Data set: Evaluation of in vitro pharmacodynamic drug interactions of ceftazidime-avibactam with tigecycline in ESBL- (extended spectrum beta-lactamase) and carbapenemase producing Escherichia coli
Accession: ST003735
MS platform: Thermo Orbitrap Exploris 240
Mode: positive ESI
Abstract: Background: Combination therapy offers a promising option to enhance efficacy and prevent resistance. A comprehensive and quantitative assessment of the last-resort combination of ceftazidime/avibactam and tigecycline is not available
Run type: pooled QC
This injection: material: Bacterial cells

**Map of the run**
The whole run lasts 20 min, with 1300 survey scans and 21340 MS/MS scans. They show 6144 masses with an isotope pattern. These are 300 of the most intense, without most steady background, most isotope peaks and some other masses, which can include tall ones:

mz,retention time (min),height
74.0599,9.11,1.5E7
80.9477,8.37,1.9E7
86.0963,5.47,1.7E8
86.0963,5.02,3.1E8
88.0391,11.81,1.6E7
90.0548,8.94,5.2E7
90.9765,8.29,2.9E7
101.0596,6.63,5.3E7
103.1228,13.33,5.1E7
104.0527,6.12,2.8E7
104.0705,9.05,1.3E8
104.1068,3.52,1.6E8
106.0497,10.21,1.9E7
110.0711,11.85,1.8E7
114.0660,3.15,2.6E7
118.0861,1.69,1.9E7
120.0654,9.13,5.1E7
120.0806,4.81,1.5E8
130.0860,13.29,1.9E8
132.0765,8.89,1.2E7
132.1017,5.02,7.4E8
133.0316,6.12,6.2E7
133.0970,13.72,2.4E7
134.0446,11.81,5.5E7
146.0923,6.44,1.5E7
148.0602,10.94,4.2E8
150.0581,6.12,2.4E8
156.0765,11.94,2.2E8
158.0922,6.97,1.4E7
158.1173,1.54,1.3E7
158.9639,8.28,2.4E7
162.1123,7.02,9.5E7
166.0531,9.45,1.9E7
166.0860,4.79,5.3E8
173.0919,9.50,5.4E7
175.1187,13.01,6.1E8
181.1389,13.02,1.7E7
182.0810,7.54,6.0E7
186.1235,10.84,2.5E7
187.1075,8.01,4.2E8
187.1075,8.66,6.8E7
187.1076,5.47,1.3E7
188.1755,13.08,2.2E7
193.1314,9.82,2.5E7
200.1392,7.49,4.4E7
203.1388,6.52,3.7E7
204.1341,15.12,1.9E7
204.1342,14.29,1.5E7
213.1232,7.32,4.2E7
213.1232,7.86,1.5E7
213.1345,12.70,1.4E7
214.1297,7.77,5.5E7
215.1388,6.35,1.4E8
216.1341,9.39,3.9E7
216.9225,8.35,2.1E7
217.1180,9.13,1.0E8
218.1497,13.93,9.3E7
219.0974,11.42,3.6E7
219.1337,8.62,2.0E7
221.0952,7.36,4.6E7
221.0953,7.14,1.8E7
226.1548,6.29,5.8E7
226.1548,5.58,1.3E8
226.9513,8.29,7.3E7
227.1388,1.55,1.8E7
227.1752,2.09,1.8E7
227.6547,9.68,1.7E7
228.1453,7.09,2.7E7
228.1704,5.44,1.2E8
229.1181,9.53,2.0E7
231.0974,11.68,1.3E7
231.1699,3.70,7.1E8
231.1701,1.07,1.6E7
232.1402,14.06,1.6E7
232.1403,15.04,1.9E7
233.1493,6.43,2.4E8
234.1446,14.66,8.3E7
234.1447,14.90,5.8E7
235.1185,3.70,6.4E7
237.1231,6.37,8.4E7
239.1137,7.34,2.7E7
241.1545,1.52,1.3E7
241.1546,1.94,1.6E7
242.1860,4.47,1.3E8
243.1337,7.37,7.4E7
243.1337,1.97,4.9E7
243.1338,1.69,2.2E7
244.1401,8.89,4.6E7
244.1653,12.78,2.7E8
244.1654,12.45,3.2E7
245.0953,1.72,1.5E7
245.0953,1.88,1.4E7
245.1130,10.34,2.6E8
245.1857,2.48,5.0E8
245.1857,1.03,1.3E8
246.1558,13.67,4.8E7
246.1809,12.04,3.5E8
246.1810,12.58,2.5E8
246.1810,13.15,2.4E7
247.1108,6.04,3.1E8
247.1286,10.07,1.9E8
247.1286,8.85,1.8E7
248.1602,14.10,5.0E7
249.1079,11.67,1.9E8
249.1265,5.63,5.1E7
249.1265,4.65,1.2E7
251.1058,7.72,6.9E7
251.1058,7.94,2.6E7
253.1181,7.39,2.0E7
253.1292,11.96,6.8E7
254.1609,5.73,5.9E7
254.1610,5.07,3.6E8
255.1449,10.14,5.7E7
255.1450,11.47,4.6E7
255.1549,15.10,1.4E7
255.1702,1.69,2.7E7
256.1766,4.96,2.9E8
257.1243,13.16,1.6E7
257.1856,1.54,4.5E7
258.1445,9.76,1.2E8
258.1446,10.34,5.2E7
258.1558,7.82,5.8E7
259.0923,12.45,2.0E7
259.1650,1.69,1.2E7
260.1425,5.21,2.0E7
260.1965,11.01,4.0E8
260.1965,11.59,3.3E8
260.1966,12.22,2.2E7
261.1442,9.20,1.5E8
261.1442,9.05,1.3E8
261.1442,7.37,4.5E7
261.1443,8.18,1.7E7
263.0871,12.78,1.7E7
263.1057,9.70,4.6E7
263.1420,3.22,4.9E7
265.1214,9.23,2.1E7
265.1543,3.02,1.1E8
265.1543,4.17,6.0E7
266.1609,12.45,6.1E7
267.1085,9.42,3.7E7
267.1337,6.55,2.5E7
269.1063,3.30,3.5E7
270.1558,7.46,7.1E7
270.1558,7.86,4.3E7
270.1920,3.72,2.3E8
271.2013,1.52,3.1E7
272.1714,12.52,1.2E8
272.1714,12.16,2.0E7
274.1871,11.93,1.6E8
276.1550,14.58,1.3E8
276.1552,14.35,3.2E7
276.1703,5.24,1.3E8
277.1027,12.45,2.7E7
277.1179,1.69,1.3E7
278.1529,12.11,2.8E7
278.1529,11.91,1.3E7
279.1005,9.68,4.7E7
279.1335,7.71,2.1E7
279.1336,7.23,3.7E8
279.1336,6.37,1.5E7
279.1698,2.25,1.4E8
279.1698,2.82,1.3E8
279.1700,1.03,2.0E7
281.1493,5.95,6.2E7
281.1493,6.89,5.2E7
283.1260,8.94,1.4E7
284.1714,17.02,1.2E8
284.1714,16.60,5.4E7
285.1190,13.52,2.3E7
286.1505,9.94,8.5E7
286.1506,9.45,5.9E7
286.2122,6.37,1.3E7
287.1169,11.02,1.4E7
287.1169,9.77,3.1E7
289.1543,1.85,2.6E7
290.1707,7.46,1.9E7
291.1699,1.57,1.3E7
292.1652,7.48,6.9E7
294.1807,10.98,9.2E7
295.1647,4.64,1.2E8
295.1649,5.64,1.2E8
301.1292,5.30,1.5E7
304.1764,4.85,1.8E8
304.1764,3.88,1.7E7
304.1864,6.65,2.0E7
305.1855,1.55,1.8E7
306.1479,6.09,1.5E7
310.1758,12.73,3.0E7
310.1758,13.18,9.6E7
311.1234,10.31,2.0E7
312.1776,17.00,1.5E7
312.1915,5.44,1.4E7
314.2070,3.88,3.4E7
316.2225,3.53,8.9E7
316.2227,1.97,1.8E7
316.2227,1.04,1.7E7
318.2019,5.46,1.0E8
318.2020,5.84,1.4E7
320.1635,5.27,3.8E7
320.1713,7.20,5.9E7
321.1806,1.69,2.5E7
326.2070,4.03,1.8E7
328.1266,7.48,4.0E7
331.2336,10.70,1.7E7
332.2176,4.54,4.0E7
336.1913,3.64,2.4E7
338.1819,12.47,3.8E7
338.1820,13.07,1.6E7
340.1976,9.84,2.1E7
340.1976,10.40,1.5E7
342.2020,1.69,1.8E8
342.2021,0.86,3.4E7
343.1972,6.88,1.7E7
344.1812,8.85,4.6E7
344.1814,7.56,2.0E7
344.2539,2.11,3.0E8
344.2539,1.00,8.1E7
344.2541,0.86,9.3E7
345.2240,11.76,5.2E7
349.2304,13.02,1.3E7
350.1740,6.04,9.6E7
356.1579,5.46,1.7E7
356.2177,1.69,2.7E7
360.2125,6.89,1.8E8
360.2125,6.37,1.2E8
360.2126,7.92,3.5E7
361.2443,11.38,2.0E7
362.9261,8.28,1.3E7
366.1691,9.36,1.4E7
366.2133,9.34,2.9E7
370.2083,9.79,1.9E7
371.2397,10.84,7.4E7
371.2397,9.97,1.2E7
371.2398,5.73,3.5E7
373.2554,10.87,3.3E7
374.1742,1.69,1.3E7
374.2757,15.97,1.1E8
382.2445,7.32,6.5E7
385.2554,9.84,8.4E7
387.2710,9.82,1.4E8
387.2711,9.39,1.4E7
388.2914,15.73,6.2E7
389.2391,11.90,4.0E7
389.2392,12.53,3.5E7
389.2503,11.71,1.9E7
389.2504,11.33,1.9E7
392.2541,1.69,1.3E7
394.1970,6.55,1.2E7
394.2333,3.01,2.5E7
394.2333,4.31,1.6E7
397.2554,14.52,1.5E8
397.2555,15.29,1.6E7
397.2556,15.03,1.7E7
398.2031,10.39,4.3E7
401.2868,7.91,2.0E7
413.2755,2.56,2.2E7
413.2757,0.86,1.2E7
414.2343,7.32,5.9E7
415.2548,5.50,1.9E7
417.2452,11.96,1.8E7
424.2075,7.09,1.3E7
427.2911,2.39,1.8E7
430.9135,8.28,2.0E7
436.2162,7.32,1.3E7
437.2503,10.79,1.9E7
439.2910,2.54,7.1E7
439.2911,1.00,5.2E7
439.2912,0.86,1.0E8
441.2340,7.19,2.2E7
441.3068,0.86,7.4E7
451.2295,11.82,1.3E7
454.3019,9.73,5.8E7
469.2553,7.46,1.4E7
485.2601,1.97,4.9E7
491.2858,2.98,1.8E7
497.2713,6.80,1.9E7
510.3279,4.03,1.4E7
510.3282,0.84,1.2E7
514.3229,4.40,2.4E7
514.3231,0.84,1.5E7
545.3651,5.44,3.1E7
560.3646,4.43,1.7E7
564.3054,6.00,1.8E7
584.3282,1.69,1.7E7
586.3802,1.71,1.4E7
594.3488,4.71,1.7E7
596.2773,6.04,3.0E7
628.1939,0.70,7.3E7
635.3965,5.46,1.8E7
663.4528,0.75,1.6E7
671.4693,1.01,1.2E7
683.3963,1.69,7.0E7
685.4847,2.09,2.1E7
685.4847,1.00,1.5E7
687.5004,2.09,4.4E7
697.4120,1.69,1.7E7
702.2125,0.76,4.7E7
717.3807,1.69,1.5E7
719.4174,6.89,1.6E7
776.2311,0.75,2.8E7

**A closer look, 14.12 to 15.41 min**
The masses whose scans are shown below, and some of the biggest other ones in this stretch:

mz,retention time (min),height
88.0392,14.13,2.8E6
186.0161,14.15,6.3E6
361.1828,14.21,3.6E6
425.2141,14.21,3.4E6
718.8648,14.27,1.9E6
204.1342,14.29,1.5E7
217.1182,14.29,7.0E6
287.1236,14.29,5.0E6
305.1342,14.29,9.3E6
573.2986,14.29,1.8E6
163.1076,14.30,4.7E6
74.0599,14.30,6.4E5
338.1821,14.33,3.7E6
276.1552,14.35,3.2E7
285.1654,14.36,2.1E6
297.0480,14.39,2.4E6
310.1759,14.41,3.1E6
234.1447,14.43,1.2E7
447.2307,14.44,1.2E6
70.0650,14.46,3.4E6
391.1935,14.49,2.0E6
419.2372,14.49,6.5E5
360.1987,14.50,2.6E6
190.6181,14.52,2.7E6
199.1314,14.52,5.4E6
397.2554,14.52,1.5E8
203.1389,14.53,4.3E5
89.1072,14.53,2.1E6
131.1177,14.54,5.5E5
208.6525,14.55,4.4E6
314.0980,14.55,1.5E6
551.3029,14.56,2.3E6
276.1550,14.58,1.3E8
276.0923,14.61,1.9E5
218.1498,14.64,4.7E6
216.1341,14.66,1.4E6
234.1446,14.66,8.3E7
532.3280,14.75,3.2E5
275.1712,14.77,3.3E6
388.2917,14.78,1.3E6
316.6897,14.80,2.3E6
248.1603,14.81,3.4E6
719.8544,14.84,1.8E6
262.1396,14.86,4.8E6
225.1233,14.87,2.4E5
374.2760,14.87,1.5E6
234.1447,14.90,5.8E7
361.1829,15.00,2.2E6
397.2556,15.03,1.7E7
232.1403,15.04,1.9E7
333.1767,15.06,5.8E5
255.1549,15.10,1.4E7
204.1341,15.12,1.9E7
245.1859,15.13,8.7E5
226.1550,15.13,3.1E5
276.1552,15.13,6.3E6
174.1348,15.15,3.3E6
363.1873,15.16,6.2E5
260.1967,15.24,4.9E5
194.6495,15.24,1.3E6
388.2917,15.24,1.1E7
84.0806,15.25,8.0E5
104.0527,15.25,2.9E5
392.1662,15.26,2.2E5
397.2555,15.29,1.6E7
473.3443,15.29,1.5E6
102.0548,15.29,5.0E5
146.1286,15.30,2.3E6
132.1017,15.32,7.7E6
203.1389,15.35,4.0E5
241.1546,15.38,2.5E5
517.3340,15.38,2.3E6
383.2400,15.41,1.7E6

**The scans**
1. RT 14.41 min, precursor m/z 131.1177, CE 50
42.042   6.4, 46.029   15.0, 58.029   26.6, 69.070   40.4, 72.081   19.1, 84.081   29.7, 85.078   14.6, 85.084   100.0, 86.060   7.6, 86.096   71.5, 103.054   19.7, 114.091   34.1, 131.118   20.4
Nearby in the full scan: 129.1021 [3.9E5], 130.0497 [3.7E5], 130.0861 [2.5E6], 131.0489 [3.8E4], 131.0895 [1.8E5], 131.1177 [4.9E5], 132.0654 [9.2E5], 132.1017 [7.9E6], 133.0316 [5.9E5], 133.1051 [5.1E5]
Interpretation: Ion formula C6H15N2O+; adduct and structure open. Confidence 1.00. Class: Carboxylic acids and derivatives.
Annotated peaks: 131.118: C6H15N2O+ precursor | 114.091: C6H12NO+ (NH3 lost) | 86.096: C5H12N+ (CH3NO lost) | 86.060: C4H8NO+ (C2H7N lost) | 84.081: C5H10N+ (CH5NO lost) | 72.081: C4H10N+ (C2H5NO lost) | 69.070: C5H9+ (CH6N2O lost) | 58.029: C2H4NO+ (C4H11N lost) | 46.029: CH4NO+ (C5H11N lost)

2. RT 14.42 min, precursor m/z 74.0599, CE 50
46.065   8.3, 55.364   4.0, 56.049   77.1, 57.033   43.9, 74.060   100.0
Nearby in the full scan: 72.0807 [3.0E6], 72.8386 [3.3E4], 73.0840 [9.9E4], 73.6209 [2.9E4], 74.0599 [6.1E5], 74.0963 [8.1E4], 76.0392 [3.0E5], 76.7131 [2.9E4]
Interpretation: Ion formula C3H8NO+; adduct and structure open. May be an in-source fragment. Confidence 1.00.
Annotated peaks: 74.060: C3H8NO+ precursor | 57.033: C3H5O+ (NH3 lost) | 56.049: C3H6N+ (H2O lost) | 46.065: C2H8N+ (CO lost)

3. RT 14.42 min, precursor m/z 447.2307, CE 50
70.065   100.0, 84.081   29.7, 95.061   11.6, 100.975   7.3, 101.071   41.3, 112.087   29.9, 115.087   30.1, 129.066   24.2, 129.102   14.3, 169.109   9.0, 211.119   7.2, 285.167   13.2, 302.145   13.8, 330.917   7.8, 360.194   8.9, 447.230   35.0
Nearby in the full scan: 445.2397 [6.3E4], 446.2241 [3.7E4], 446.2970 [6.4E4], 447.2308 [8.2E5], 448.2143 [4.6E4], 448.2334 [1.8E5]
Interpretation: C16H31N8O7+; most likely C16H30N8O7 as [M+H]+. No structure assigned. Confidence 0.84. Class: Polypeptides.
Annotated peaks: 447.230: C16H31N8O7+ precursor | 302.145: C11H20N5O5+ | 285.167: C11H21N6O3+ | 211.119: C9H15N4O2+ | 169.109: C7H13N4O+ | 129.102: C6H13N2O+ | 129.066: C5H9N2O2+ | 115.087: C5H11N2O+ | 112.087: C5H10N3+ | 101.071: C4H9N2O+ | 95.061: C5H7N2+ | 84.081: C5H10N+ | 70.065: C4H8N+

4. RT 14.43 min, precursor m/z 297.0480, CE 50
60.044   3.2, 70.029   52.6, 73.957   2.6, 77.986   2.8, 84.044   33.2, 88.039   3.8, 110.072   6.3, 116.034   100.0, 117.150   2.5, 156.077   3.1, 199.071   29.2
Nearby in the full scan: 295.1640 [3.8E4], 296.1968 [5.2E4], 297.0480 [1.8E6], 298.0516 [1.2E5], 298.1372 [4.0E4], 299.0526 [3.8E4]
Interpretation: Tentative composition C8H14N2O8P+. Confidence 0.59.
Possible structures for C8H13N2O8P [M+H]+ (probability): O=C1CCC(C(=O)NC(COP(=O)(O)O)C(=O)O)N1 (in silico) (0.16) | other (0.84)
Annotated peaks: 199.071: C8H11N2O4+ (H3PO4 lost) | 116.034: C4H6NO3+ | 84.044: C4H6NO+ | 70.029: C3H4NO+

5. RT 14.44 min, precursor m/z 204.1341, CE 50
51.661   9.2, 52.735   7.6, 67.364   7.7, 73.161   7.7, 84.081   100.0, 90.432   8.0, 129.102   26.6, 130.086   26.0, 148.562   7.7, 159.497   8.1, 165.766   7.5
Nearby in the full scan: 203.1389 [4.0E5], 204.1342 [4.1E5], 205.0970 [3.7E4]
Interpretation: C8H18N3O3+; most likely C8H17N3O3 as [M+H]+. No structure assigned. Confidence 0.98. Class: Carboxylic acids and derivatives.
Possible structures for C8H17N3O3 [M+H]+ (probability): GK dipeptide, NCCCCC(NC(=O)CN)C(=O)O (0.51) | lysylglycine, NCCCCC(N)C(=O)NCC(=O)O (0.10) | other (0.39)
Annotated peaks: 130.086: C6H12NO2+ (C2H6N2O lost) | 129.102: C6H13N2O+ (C2H5NO2 lost) | 84.081: C5H10N+

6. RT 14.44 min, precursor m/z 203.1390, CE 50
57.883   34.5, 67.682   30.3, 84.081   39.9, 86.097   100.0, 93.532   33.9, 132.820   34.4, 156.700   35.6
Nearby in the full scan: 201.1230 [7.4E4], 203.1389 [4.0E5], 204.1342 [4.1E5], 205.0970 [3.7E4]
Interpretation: Ion formula C9H19N2O3+; adduct and structure open. A better scan would help confirm this. Some main peaks are unassigned, so the spectrum may be mixed.

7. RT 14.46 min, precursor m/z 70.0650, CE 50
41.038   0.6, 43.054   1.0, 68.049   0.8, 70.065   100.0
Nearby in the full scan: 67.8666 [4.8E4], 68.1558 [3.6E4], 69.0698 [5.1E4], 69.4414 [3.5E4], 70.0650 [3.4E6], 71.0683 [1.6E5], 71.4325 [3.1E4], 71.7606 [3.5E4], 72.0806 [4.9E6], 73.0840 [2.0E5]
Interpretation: Ion formula C4H8N+; adduct and structure open. May be an in-source fragment. Confidence 0.99.
Annotated peaks: 70.065: C4H8N+ precursor | 43.054: C3H7+ (HCN lost) | 41.038: C3H5+ (CH3N lost)

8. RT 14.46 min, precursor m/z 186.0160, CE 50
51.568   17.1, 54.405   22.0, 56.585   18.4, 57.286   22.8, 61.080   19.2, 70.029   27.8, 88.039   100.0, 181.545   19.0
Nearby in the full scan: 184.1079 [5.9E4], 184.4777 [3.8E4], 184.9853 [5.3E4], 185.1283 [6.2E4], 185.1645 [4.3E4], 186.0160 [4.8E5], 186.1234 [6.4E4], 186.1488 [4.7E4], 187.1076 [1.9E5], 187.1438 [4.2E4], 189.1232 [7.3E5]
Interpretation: [M+H]+ of C3H8NO6P; a weak lead is O-phosphoserine, NC(COP(=O)(O)O)C(=O)O or something close to it. Confidence 0.53.
Possible structures for C3H8NO6P [M+H]+ (probability): O-phosphoserine, NC(COP(=O)(O)O)C(=O)O (0.43) | NCC(OP(=O)(O)O)C(=O)O (in silico) (0.04) | (3-amino-2-hydroxy-3-oxopropyl) dihydrogen phosphate, NC(=O)C(O)COP(=O)(O)O (0.03) | other (0.50)
Annotated peaks: 88.039: C3H6NO2+ (H3PO4 lost) | 70.029: C3H4NO+

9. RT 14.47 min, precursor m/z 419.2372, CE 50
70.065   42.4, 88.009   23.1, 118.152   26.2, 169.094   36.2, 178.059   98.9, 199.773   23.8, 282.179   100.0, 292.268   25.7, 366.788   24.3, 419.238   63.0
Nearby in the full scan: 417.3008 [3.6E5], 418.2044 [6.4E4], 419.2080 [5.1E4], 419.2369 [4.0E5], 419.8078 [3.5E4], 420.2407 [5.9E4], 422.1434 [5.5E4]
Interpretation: C18H32N6NaO4+; most likely C18H32N6O4 as [M+Na]+. No structure assigned. Confidence 0.94. Class: Polypeptides.
Possible structures for C18H32N6O4 [M+Na]+ (probability): CCC(C)C(NC(=O)C(N)CCCCN)C(=O)NC(Cc1cnc[nH]1)C(=O)O (0.07) | CC(C)CC(N)C(=O)NC(CCCCN)C(=O)NC(Cc1cnc[nH]1)C(=O)O (0.04) | CC(C)CC(NC(=O)C(N)CCCCN)C(=O)NC(Cc1cnc[nH]1)C(=O)O (0.03) | other (0.86)
Annotated peaks: 419.238: C18H32N6NaO4+ precursor | 178.059: C6H9N3NaO2+ | 70.065: C4H8N+

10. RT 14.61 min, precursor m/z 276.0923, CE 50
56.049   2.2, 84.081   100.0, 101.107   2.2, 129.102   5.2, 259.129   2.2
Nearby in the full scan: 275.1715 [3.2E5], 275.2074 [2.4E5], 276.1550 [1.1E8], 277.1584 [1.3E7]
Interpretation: No formula scored well. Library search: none. The spectrum may be mixed.

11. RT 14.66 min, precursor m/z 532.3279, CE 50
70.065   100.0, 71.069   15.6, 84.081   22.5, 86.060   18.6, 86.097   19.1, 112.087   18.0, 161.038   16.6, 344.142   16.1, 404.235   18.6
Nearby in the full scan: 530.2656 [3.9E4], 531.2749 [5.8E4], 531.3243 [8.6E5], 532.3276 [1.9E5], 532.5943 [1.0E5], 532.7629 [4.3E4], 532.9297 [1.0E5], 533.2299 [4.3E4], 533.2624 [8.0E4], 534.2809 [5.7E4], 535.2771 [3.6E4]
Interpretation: Fragments with one fitting formula: 86.097 C5H12N+, 86.060 C4H8NO+, 84.081 C5H10N+, 70.065 C4H8N+. Possible markers: 86.097 (leucine or isoleucine immonium), 84.081 (lysine or pipecolate immonium), 70.065 (proline immonium). No formula scored well. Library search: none.

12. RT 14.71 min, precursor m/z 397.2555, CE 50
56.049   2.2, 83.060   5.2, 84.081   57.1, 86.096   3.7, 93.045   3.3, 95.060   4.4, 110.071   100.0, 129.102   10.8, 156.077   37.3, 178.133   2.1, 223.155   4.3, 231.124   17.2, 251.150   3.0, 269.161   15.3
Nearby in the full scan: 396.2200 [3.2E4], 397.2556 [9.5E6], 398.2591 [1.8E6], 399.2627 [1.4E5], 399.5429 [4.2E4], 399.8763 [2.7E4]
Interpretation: This mass peaks at the same time as that of scan 9, and together they fit one molecule, C18H32N6O4, as [M+Na]+ there and [M+H]+ here. [M+H]+ of C18H32N6O4; a weak lead is CC(C)CC(NC(=O)C(Cc1cnc[nH]1)NC(=O)C(N)CCCCN)C(=O)O or something close to it. Confidence 0.53. Class: Polypeptides.
Annotated peaks: 269.161: C12H21N4O3+ | 223.155: C11H19N4O+ | 156.077: C6H10N3O2+ | 129.102: C6H13N2O+ | 110.071: C5H8N3+ | 95.060: C5H7N2+ | 84.081: C5H10N+ | 83.060: C4H7N2+

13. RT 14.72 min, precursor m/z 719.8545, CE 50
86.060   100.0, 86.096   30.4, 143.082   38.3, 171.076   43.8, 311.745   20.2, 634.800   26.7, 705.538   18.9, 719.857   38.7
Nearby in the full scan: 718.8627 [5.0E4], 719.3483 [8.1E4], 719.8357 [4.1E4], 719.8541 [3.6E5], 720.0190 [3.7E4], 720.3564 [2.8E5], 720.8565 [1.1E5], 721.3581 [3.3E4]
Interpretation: Fragments with one fitting formula: 171.076 C7H11N2O3+, 86.096 C5H12N+, 86.060 C4H8NO+. Possible markers: 86.096 (leucine or isoleucine immonium). No formula scored well. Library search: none.

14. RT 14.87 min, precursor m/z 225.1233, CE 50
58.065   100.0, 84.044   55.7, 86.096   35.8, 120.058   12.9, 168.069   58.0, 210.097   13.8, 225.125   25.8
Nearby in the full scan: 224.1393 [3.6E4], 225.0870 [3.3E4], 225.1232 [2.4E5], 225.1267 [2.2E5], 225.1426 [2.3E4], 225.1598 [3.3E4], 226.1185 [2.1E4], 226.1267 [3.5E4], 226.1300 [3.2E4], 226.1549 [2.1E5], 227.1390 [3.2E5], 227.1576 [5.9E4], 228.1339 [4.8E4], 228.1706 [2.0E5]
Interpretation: Ion formula C11H17N2O3+; adduct and structure open. A better scan would help confirm this. Confidence 0.97. The spectrum may be mixed.
Annotated peaks: 225.125: C11H17N2O3+ precursor | 120.058: C8H8O+• | 86.096: C5H12N+ | 84.044: C4H6NO+ | 58.065: C3H8N+

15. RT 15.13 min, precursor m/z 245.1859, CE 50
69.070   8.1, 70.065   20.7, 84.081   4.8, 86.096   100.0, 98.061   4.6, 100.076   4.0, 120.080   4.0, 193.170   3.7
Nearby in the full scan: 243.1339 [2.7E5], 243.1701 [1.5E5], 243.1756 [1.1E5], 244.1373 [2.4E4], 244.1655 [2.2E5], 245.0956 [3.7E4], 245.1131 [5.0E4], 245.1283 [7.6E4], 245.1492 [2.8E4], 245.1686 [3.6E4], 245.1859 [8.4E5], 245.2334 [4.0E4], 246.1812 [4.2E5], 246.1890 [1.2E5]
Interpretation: [M+H]+ of C12H24N2O3; a weak lead is H-Leu-Ile-OH, CCC(C)C(NC(=O)C(N)CC(C)C)C(=O)O or something close to it. Confidence 0.57. Class: Carboxylic acids and derivatives.
Annotated peaks: 120.080: C8H10N+ | 100.076: C5H10NO+ | 98.061: C5H8NO+ | 86.096: C5H12N+ | 84.081: C5H10N+ | 70.065: C4H8N+ | 69.070: C5H9+

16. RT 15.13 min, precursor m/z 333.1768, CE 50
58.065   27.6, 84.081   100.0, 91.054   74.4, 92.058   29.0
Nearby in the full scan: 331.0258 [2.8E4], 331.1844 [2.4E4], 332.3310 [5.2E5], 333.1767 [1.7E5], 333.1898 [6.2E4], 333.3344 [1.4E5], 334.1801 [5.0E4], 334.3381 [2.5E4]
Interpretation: C13H25N4O6+; most likely C13H24N4O6 as [M+H]+. No structure assigned. A better scan would help confirm this. Confidence 0.79. The spectrum may be mixed.
Annotated peaks: 91.054: C7H7+ | 84.081: C5H10N+ | 58.065: C3H8N+

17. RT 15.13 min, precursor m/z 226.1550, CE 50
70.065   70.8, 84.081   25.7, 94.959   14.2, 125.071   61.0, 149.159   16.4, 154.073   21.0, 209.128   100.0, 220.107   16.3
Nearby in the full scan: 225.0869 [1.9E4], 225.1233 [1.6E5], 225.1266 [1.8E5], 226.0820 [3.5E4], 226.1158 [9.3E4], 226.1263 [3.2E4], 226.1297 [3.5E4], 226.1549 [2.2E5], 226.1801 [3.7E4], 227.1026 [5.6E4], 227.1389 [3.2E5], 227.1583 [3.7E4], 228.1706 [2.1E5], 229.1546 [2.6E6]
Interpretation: C11H20N3O2+; most likely C11H19N3O2 as [M+H]+. No structure assigned. Confidence 0.81. Class: Carboxylic acids and derivatives. The spectrum may be mixed.
Annotated peaks: 209.128: C11H17N2O2+ (NH3 lost) | 154.073: C7H10N2O2+• | 125.071: C6H9N2O+ | 84.081: C5H10N+ | 70.065: C4H8N+

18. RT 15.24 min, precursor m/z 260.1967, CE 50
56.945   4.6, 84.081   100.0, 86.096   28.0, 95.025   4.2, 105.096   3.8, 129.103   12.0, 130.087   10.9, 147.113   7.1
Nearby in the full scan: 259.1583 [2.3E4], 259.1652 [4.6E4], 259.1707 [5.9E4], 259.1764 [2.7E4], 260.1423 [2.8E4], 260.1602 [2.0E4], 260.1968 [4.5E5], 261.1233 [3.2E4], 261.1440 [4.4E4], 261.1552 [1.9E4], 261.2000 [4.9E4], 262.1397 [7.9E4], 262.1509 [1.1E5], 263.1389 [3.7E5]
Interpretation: Putatively H-Lys-Leu-OH (C12H25N3O3, [M+H]+): CC(C)CC(NC(=O)C(N)CCCCN)C(=O)O The spectrum does not separate it from Lysyl-Isoleucine (CCC(C)C(NC(=O)C(N)CCCCN)C(=O)O). Compound class: Organic acids and derivatives / Carboxylic acids and derivatives.
Annotated peaks: 147.113: C6H15N2O2+ | 130.087: C6H12NO2+ | 129.103: C6H13N2O+ | 86.096: C5H12N+ | 84.081: C5H10N+

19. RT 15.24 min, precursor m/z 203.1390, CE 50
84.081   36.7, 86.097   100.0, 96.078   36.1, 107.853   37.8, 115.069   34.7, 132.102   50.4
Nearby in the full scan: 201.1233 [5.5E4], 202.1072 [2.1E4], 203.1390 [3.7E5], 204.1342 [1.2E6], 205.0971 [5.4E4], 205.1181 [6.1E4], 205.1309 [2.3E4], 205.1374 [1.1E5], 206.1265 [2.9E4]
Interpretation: C9H19N2O3+; most likely C9H18N2O3 as [M+H]+. No structure assigned. Confidence 0.92. Class: Carboxylic acids and derivatives.
Possible structures for C9H18N2O3 [M+H]+ (probability): Ala-Leu, CC(C)CC(NC(=O)C(C)N)C(=O)O (0.37) | Ala-Ile, CCC(C)C(NC(=O)C(C)N)C(=O)O (0.10) | other (0.53)
Annotated peaks: 132.102: C6H14NO2+ (C3H5NO lost) | 86.097: C5H12N+ | 84.081: C5H10N+

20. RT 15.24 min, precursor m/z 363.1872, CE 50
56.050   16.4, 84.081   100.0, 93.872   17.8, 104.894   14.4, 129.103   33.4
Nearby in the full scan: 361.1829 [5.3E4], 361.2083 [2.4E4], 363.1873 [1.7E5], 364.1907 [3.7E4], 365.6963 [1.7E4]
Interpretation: C14H27N4O7+; most likely C14H26N4O7 as [M+H]+. No structure assigned. Confidence 0.94.
Possible structures for C14H26N4O7 [M+H]+ (probability): Lys-Thr-Asp, CC(O)C(NC(=O)C(N)CCCCN)C(=O)NC(CC(=O)O)C(=O)O (0.05) | Lys-Asp-Thr, CC(O)C(NC(=O)C(CC(=O)O)NC(=O)C(N)CCCCN)C(=O)O (0.03) | Lys-Ser-Glu, NCCCCC(N)C(=O)NC(CO)C(=O)NC(CCC(=O)O)C(=O)O (0.03) | other (0.89)
Annotated peaks: 129.103: C6H13N2O+ | 84.081: C5H10N+ | 56.050: C3H6N+

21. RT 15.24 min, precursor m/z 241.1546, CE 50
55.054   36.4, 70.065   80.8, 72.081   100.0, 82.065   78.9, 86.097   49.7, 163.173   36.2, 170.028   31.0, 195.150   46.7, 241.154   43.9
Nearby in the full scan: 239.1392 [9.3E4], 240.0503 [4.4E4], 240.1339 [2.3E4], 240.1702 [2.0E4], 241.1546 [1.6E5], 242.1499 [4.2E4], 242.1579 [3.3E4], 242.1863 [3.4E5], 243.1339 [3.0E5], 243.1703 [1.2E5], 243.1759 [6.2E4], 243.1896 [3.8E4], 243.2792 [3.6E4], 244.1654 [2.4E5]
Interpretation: Ion formula C12H21N2O3+; adduct and structure open. Confidence 1.00. Class: Carboxylic acids and derivatives.
Annotated peaks: 241.154: C12H21N2O3+ precursor | 195.150: C11H19N2O+ (CH2O2 lost) | 86.097: C5H12N+ | 82.065: C5H8N+ | 72.081: C4H10N+ | 70.065: C4H8N+ | 55.054: C4H7+

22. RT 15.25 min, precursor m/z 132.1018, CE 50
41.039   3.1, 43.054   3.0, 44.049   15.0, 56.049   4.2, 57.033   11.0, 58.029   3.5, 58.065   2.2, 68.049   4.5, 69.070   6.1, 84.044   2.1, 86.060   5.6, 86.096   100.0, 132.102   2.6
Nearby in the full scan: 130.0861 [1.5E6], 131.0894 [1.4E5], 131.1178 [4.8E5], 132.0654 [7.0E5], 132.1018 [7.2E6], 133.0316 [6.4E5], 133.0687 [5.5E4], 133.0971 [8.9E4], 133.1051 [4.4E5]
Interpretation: Level 3: C6H13NO2 | [M+H]+ | Leucine or isomer | CC(C)CC(N)C(=O)O Alternative with the same formula: Norleucine (CCCCC(N)C(=O)O). Belongs to Organic acids and derivatives > Carboxylic acids and derivatives.
Annotated peaks: 132.102: C6H14NO2+ precursor | 86.096: C5H12N+ (CH2O2 lost) | 69.070: C5H9+ (CH5NO2 lost) | 44.049: C2H6N+ (C4H8O2 lost) | 43.054: C3H7+ (C3H7NO2 lost) | 41.039: C3H5+ (C3H9NO2 lost)

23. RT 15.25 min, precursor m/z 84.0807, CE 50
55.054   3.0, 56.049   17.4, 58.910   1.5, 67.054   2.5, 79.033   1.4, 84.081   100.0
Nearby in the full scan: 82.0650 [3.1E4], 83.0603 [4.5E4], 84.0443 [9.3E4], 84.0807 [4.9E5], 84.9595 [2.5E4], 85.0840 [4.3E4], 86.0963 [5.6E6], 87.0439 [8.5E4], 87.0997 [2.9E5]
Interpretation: Ion formula C5H10N+; adduct and structure open. May be an in-source fragment. Confidence 1.00.
Annotated peaks: 84.081: C5H10N+ precursor | 67.054: C5H7+ (NH3 lost) | 56.049: C3H6N+ (C2H4 lost) | 55.054: C4H7+ (CH3N lost)

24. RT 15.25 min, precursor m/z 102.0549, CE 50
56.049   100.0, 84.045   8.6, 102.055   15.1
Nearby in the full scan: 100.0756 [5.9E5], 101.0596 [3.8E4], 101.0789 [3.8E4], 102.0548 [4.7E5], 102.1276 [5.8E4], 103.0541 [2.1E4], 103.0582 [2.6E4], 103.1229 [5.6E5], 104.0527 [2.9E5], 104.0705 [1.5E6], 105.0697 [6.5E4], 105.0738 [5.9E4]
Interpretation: Ion formula C4H8NO2+; adduct and structure open. May be an in-source fragment. Confidence 1.00.
Annotated peaks: 102.055: C4H8NO2+ precursor | 84.045: C4H6NO+ (H2O lost) | 56.049: C3H6N+ (CH2O2 lost)

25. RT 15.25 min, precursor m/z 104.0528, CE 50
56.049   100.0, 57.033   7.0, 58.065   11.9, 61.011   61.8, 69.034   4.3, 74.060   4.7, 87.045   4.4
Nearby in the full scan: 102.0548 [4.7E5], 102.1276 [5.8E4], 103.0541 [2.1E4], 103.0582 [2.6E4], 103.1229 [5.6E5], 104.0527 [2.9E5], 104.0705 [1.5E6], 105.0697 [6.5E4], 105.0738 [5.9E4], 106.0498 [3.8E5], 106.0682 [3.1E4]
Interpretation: Ion formula C4H10NS+; adduct and structure open. May be an in-source fragment. Confidence 1.00.
Annotated peaks: 61.011: C2H5S+ (C2H5N lost) | 58.065: C3H8N+ (CH2S lost) | 56.049: C3H6N+ (CH4S lost)

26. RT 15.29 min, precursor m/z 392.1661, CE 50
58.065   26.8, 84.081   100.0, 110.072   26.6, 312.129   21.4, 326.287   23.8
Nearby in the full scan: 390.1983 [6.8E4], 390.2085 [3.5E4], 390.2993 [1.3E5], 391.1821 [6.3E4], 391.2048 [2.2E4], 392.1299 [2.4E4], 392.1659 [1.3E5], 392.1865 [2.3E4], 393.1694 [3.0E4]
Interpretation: Fragments with one fitting formula: 84.081 C5H10N+, 58.065 C3H8N+. Possible markers: 84.081 (lysine or pipecolate immonium). No formula scored well. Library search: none.

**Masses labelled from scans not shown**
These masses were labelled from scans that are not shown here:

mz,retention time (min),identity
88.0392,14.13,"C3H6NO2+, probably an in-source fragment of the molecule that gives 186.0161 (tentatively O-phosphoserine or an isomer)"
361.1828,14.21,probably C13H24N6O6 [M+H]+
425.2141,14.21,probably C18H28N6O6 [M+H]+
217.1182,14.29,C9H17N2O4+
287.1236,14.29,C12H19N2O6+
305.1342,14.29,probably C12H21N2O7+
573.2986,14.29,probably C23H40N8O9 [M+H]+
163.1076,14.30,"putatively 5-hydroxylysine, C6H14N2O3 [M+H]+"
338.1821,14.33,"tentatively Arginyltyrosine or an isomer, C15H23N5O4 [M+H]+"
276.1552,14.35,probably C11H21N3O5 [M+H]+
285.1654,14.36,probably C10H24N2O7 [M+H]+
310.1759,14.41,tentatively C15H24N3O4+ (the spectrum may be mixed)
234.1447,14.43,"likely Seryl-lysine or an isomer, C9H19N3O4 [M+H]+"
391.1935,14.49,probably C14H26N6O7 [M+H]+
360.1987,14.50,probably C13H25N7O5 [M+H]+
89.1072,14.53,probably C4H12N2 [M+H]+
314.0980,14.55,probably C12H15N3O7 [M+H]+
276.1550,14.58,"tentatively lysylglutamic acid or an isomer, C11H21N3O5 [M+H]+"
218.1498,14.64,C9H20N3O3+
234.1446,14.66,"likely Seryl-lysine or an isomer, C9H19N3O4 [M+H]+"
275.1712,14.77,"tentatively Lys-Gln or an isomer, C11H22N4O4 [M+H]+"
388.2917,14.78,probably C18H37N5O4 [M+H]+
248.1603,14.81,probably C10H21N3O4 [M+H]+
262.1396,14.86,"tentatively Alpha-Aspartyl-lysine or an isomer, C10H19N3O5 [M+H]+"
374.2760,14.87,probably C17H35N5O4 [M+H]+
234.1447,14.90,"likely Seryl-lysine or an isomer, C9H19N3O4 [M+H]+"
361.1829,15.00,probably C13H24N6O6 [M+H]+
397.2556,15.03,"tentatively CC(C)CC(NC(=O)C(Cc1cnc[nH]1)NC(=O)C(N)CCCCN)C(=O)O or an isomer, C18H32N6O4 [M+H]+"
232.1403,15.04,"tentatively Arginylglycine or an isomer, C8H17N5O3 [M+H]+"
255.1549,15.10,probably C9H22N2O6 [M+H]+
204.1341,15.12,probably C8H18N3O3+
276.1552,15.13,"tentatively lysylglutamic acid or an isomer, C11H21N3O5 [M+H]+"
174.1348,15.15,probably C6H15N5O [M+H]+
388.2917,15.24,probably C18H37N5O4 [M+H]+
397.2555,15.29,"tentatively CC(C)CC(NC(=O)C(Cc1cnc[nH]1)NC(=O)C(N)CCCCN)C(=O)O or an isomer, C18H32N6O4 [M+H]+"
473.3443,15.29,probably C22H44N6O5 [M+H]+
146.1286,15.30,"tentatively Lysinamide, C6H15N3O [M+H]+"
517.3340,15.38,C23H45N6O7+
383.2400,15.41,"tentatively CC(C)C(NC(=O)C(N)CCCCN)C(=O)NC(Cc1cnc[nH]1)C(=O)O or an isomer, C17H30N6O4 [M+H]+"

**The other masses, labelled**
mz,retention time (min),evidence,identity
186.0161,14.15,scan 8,"tentatively O-phosphoserine or an isomer, C3H8NO6P [M+H]+"
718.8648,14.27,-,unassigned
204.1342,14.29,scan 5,probably C8H17N3O3 [M+H]+
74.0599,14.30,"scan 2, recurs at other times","C3H8NO+ (perhaps background, or a peak's tail)"
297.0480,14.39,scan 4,tentatively C8H14N2O8P+
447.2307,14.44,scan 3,probably C16H30N8O7 [M+H]+
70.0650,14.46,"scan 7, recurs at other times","C4H8N+ (perhaps background, or a peak's tail)"
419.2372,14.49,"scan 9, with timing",probably [M+Na]+ of the molecule that gives 397.2554 (C18H32N6O4)
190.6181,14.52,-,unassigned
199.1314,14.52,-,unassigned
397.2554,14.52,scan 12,"tentatively CC(C)CC(NC(=O)C(Cc1cnc[nH]1)NC(=O)C(N)CCCCN)C(=O)O or an isomer, C18H32N6O4 [M+H]+"
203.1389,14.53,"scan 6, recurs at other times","probably C9H19N2O3+ (the spectrum may be mixed) (perhaps background, or a peak's tail)"
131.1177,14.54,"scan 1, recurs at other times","C6H15N2O+ (perhaps background, or a peak's tail)"
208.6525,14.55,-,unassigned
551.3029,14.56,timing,probably [2M+H]+ of the molecule that gives 276.1550 (tentatively lysylglutamic acid or an isomer)
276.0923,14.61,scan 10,unassigned
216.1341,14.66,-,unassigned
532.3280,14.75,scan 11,unassigned
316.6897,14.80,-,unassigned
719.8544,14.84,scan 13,unassigned
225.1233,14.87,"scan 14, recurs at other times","probably C11H17N2O3+ (the spectrum may be mixed) (perhaps background, or a peak's tail)"
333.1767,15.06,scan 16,probably C13H24N4O6 [M+H]+ (the spectrum may be mixed)
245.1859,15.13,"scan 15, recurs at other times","tentatively H-Leu-Ile-OH or an isomer, C12H24N2O3 [M+H]+ (perhaps background, or a peak's tail)"
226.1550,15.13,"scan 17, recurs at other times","probably C11H19N3O2 [M+H]+ (the spectrum may be mixed) (perhaps background, or a peak's tail)"
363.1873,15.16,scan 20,probably C14H26N4O7 [M+H]+
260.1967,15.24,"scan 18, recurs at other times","putatively H-Lys-Leu-OH or an isomer, C12H25N3O3 [M+H]+ (perhaps background, or a peak's tail)"
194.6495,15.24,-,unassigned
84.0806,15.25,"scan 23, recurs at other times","C5H10N+ (perhaps background, or a peak's tail)"
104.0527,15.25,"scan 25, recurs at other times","C4H10NS+ (perhaps background, or a peak's tail)"
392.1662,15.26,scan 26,unassigned
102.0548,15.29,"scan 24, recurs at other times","C4H8NO2+ (perhaps background, or a peak's tail)"
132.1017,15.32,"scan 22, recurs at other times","tentatively Leucine or an isomer, C6H13NO2 [M+H]+ (perhaps background, or a peak's tail)"
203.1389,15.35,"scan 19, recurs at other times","probably C9H18N2O3 [M+H]+ (perhaps background, or a peak's tail)"
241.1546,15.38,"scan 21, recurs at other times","C12H21N2O3+ (perhaps background, or a peak's tail)"

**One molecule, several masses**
- At 14.15 min, 2 masses probably come from one molecule, tentatively O-phosphoserine or an isomer (C3H8NO6P): 186.0161 [M+H]+ and 88.0392 fragment.
- At 14.52 min, 2 masses probably come from one molecule, tentatively CC(C)CC(NC(=O)C(Cc1cnc[nH]1)NC(=O)C(N)CCCCN)C(=O)O or an isomer (C18H32N6O4): 397.2554 [M+H]+ and 419.2372 [M+Na]+.
- At 14.58 min, 2 masses probably come from one molecule, tentatively lysylglutamic acid or an isomer (C11H21N3O5): 276.1550 [M+H]+ and 551.3029 [2M+H]+.